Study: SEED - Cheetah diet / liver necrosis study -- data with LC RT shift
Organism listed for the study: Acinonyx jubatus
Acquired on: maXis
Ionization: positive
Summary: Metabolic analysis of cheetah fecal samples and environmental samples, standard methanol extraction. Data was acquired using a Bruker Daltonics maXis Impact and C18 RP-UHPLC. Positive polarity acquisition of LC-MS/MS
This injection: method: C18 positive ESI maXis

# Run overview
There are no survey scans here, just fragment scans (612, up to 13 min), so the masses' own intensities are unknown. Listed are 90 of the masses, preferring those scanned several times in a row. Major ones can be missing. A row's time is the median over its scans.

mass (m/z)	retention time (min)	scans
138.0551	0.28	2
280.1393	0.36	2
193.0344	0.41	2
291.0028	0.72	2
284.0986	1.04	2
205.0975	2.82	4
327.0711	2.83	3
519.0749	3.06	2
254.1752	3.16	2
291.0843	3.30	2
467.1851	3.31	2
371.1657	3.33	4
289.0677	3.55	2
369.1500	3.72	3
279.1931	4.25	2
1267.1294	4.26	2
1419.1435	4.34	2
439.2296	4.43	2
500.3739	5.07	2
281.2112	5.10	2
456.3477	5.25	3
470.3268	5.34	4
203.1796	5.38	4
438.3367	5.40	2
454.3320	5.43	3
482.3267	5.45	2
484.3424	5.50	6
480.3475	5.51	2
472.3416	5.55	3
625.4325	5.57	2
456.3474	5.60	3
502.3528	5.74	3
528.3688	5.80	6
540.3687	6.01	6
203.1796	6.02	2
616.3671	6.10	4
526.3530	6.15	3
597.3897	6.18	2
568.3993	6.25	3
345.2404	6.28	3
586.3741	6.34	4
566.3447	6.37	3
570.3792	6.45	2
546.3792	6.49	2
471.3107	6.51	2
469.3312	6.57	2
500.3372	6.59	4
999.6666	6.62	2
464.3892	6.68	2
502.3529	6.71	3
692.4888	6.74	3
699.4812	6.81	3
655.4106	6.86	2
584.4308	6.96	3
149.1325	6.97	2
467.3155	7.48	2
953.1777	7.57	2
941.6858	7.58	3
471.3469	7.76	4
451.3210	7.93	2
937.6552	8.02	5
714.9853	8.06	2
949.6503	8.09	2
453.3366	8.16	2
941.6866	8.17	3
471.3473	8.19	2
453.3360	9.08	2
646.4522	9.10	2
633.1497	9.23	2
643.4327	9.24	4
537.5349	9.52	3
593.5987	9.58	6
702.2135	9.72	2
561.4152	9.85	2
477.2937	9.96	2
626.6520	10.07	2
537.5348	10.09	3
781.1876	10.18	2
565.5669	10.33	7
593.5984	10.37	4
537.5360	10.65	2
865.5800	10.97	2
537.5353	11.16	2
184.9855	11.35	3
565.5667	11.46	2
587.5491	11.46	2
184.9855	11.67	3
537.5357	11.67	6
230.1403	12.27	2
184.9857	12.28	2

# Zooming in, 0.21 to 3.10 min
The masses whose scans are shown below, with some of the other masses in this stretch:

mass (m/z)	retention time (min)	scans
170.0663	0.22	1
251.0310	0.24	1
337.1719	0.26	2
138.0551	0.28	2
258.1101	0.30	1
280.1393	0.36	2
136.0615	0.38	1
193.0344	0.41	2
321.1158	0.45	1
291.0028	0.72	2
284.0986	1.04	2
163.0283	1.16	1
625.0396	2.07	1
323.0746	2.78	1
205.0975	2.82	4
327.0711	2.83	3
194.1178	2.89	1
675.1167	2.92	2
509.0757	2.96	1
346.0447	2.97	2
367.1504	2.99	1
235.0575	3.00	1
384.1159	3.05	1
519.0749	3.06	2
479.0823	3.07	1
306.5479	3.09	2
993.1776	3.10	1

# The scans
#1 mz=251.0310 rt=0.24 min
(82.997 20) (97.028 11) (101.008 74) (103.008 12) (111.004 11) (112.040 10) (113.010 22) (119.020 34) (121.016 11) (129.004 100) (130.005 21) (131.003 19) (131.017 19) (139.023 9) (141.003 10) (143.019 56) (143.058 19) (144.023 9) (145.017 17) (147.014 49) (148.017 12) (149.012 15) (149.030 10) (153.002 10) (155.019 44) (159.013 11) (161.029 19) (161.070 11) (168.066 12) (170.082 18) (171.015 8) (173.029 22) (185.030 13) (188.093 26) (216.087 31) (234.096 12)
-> Formula: undetermined. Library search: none.

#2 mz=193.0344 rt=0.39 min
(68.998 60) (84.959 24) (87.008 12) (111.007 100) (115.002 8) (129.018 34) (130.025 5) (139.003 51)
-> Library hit: Citric acid; C6H8O7; [M+H]+; O=C(O)CC(O)(CC(=O)O)C(=O)O.
Peaks: 68.998: C3HO2+ | 87.008: C3H3O3+ | 111.007: C5H3O3+ | 115.002: C4H3O4+ (C2H6O3 lost) | 129.018: C5H5O4+ (CH2O2 + H2O lost)

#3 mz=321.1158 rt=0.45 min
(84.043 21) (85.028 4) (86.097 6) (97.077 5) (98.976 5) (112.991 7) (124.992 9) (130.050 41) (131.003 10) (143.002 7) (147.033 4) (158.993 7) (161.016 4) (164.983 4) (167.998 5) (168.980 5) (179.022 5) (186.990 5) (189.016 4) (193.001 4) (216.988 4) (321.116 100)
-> Small ions: 130.050 C5H8NO3+, 97.077 C5H9N2+, 85.028 C4H5O2+. Formula: undetermined. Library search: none.

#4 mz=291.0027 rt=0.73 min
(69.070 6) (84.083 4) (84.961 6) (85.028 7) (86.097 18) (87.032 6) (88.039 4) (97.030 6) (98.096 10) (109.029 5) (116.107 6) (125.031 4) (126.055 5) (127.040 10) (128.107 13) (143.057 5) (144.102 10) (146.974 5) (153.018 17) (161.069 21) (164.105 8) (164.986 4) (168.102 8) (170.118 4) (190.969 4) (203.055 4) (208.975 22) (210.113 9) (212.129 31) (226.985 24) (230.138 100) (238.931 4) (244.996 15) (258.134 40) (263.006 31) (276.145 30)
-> Small ions: 85.028 C4H5O2+, 69.070 C5H9+. Formula: undetermined. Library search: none.

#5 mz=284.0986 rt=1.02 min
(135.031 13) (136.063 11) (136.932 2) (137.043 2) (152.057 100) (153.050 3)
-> C10H14N5O5+; most likely C10H13N5O5 as [M+H]+. No structure assigned. Class: Purine nucleosides.
Peaks: 136.063: C7H8N2O+• | 152.057: C5H6N5O+
Ranked candidates for C10H13N5O5 [M+H]+: 0.42 Guanosine, Nc1nc2c(ncn2C2OC(CO)C(O)C2O)c(=O)[nH]1 | 0.58 not listed

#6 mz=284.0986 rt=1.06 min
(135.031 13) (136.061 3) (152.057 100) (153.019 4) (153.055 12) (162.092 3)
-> C10H14N5O5+; most likely C10H13N5O5 as [M+H]+. No structure assigned. Class: Purine nucleosides.
Peaks: 135.031: C5H3N4O+ | 152.057: C5H6N5O+
Ranked candidates for C10H13N5O5 [M+H]+: 0.42 Guanosine, Nc1nc2c(ncn2C2OC(CO)C(O)C2O)c(=O)[nH]1 | 0.58 not listed

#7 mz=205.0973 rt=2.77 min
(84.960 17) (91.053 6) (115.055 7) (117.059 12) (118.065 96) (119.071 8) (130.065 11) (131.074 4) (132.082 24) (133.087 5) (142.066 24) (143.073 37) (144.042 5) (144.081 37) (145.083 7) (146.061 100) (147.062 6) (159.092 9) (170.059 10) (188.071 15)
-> Neutral formula C11H12N2O2 ([M+H]+); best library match Tryptophan, SMILES NC(Cc1c[nH]c2ccccc12)C(=O)O. Stereochemistry is not determined. Compound class: Indoles and derivatives.
Peaks: 115.055: C9H7+ (C2H6N2O2 lost) | 118.065: C8H8N+ (*c1c[nH]c2ccccc12) | 130.065: C9H8N+ indolylmethyl (quinolinium) | 132.082: C9H10N+ (*Cc1c[nH]c2ccccc12) | 142.066: C10H8N+ (CH5NO2 lost) | 143.073: C10H9N+• | 144.081: C10H10N+ (CH3NO2 lost) | 146.061: C9H8NO+ (C2H5NO lost) | 159.092: C10H11N2+ tryptophan immonium | 188.071: C11H10NO2+ (NH3 lost)

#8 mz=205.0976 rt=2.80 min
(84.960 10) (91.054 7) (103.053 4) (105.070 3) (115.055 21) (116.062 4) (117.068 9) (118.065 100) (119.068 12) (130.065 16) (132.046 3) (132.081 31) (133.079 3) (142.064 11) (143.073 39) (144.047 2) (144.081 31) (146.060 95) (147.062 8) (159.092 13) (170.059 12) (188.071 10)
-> C11H12N2O2, seen as [M+H]+. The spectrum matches Tryptophan, NC(Cc1c[nH]c2ccccc12)C(=O)O (MSI level 2).
Peaks: 91.054: C7H7+ | 115.055: C9H7+ (C2H6N2O2 lost) | 118.065: C8H8N+ (*c1c[nH]c2ccccc12) | 130.065: C9H8N+ indolylmethyl (quinolinium) | 132.081: C9H10N+ (*Cc1c[nH]c2ccccc12) | 143.073: C10H9N+• | 144.081: C10H10N+ (CH3NO2 lost) | 146.060: C9H8NO+ (C2H5NO lost) | 159.092: C10H11N2+ tryptophan immonium | 188.071: C11H10NO2+ (NH3 lost)

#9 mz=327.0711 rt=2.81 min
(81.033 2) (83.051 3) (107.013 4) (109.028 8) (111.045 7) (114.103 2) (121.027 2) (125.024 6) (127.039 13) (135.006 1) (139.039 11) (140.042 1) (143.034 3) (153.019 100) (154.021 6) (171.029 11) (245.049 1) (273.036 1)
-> C14H15O9+; most likely C14H14O9 as [M+H]+. No structure assigned. Class: Benzene and substituted derivatives.
Peaks: 109.028: C6H5O2+ | 111.045: C6H7O2+ | 125.024: C6H5O3+ | 127.039: C6H7O3+ | 139.039: C7H7O3+ | 153.019: C7H5O4+ | 171.029: C7H7O5+

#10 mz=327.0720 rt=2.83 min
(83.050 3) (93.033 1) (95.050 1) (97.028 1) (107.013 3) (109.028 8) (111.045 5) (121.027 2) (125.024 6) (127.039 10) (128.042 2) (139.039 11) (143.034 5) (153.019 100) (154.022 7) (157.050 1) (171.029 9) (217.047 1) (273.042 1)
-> C14H15O9+; most likely C14H14O9 as [M+H]+. No structure assigned.
Peaks: 109.028: C6H5O2+ | 111.045: C6H7O2+ | 125.024: C6H5O3+ | 127.039: C6H7O3+ | 139.039: C7H7O3+ | 143.034: C6H7O4+ | 153.019: C7H5O4+ | 171.029: C7H7O5+

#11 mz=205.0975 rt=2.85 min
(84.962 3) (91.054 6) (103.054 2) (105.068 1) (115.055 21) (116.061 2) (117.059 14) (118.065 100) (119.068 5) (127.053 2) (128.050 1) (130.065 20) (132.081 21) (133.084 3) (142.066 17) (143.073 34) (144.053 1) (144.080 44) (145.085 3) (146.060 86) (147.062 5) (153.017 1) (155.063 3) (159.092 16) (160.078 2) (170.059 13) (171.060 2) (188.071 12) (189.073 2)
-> [M+H]+ of Tryptophan (C11H12N2O2); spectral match. NC(Cc1c[nH]c2ccccc12)C(=O)O Regioisomers cannot be ruled out by MS2. (Indoles and derivatives).
Peaks: 91.054: C7H7+ | 115.055: C9H7+ (C2H6N2O2 lost) | 118.065: C8H8N+ (*c1c[nH]c2ccccc12) | 130.065: C9H8N+ indolylmethyl (quinolinium) | 132.081: C9H10N+ (*Cc1c[nH]c2ccccc12) | 142.066: C10H8N+ (CH5NO2 lost) | 143.073: C10H9N+• | 144.080: C10H10N+ (CH3NO2 lost) | 146.060: C9H8NO+ (C2H5NO lost) | 159.092: C10H11N2+ tryptophan immonium | 188.071: C11H10NO2+ (NH3 lost)

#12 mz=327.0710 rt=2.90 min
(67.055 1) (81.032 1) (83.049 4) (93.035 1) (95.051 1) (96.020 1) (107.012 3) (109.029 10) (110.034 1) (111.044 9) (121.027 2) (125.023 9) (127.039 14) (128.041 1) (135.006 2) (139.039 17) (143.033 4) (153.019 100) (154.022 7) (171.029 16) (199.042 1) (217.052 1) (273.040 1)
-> C14H15O9+; most likely C14H14O9 as [M+H]+. No structure assigned. Class: Benzene and substituted derivatives.
Peaks: 83.049: C5H7O+ | 109.029: C6H5O2+ | 111.044: C6H7O2+ | 125.023: C6H5O3+ | 127.039: C6H7O3+ | 139.039: C7H7O3+ | 143.033: C6H7O4+ | 153.019: C7H5O4+ | 171.029: C7H7O5+

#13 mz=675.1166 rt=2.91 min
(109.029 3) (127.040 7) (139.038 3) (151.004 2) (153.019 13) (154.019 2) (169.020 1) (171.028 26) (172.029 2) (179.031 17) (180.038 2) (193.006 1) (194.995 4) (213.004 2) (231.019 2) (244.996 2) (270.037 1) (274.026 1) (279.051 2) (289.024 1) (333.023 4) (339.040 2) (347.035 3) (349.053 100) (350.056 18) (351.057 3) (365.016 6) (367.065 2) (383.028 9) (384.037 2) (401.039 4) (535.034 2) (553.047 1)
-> Tentative composition C28H28NaO18+. Class: Benzene and substituted derivatives.
Peaks: 153.019: C7H5O4+ | 171.028: C7H7O5+ | 349.053: C14H14NaO9+ | 365.016: C15H9O11+

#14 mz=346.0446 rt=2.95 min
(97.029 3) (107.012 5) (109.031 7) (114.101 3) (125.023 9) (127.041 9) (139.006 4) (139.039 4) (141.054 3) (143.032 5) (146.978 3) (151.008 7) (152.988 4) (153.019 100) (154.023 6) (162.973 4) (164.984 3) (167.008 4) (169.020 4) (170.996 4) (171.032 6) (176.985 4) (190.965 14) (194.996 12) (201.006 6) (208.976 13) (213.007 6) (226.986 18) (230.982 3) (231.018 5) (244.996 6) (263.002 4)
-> Formula: undetermined. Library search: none.

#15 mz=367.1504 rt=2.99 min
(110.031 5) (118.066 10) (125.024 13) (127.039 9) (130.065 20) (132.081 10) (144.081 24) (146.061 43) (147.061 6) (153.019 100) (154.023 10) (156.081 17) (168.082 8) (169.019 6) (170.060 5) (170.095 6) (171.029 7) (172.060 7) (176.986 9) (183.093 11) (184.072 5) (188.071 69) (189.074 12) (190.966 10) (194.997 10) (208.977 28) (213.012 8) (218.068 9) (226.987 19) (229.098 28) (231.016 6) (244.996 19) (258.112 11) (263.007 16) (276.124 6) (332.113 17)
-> C17H23N2O7+; most likely C17H22N2O7 as [M+H]+. No structure assigned.
Peaks: 118.066: C8H8N+ | 125.024: C6H5O3+ | 127.039: C6H7O3+ | 130.065: C9H8N+ | 132.081: C9H10N+ | 144.081: C10H10N+ | 153.019: C7H5O4+ | 156.081: C11H10N+ | 168.082: C12H10N+ | 170.060: C11H8NO+ | 171.029: C7H7O5+ | 172.060: C7H10NO4+ | 183.093: C12H11N2+ | 188.071: C11H10NO2+ | 229.098: C13H13N2O2+ | 258.112: C15H16NO3+ | 276.124: C15H18NO4+ (C2H5NO3 lost) | 332.113: C17H18NO6+ (H2O + NH3 lost)
Ranked candidates for C17H22N2O7 [M+H]+: 0.45 1-beta-D-Glucopyranosyl-L-tryptophan, NC(Cc1cn(C2OC(CO)C(O)C(O)C2O)c2ccccc12)C(=O)O | 0.03 N-(1-Deoxy-1-fructosyl)tryptophan, O=C(O)C(Cc1c[nH]c2ccccc12)NCC1(O)OC(CO)C(O)C1O | 0.52 not listed

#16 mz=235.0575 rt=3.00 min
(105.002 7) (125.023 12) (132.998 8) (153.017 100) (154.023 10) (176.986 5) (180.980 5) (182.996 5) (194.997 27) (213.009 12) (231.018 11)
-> Tentative composition C10H12NaO5+.

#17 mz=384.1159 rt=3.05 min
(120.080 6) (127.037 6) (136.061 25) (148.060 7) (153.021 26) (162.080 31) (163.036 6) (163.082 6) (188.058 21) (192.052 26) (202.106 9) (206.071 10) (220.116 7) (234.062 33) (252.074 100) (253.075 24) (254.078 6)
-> S-N6-succinyladenosine, C14H17N5O8, [M+H]+, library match (level 2). SMILES C(C(=O)O)C(Nc1ncnc2c1ncn2C1OC(CO)C(O)C1O)C(=O)O Stereochemistry is not determined.
Peaks: 148.060: C5H10NO4+ | 188.058: C10H8N2O2+• | 192.052: C7H6N5O2+ | 206.071: C13H8N3+ | 252.074: C9H10N5O4+ (*n1cnc2c(NC(CC(=O)O)C(=O)O)ncnc21)

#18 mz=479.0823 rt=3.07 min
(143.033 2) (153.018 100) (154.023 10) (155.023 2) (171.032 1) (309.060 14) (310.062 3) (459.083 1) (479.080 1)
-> Composition C21H19O13+; not identified further.
Peaks: 153.018: C7H5O4+ | 309.060: C14H13O8+ | 479.080: C21H19O13+ precursor
Ranked candidates for C21H18O13 [M+H]+: 0.10 O=C(OC1CC2(O)CC(OC2=O)C1OC(=O)c1cc(O)c(O)c(O)c1)c1cc(O)c(O)c(O)c1 | 0.10 3,5-Di-O-galloylshikimic acid, O=C(O)C1=CC(OC(=O)c2cc(O)c(O)c(O)c2)C(O)C(OC(=O)c2cc(O)c(O)c(O)c2)C1 | 0.09 O=C(O)C1=CC(O)C(OC(=O)c2cc(O)c(O)c(O)c2)C(OC(=O)c2cc(O)c(O)c(O)c2)C1 | 0.71 not listed

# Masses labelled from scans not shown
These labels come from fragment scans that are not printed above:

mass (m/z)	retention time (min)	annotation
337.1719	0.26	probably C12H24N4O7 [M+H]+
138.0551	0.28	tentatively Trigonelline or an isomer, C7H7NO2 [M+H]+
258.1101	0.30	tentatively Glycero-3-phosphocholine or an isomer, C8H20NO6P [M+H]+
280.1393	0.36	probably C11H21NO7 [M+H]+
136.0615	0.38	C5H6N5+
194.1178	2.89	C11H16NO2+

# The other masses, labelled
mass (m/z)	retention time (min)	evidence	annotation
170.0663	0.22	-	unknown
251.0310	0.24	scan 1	unknown
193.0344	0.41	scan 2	putatively Citric acid, C6H8O7 [M+H]+
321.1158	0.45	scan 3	unknown
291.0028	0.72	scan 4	unknown
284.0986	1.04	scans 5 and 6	probably C10H13N5O5 [M+H]+
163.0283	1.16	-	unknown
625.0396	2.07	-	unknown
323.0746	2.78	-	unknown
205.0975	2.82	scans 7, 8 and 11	putatively Tryptophan, C11H12N2O2 [M+H]+
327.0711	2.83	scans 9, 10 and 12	probably C14H14O9 [M+H]+
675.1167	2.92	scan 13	tentatively C28H28NaO18+
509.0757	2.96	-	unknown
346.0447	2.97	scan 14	unknown
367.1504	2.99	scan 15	probably C17H22N2O7 [M+H]+
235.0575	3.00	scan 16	tentatively C10H12NaO5+
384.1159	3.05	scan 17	putatively S-N6-succinyladenosine, C14H17N5O8 [M+H]+
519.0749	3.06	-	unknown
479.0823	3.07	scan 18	C21H19O13+
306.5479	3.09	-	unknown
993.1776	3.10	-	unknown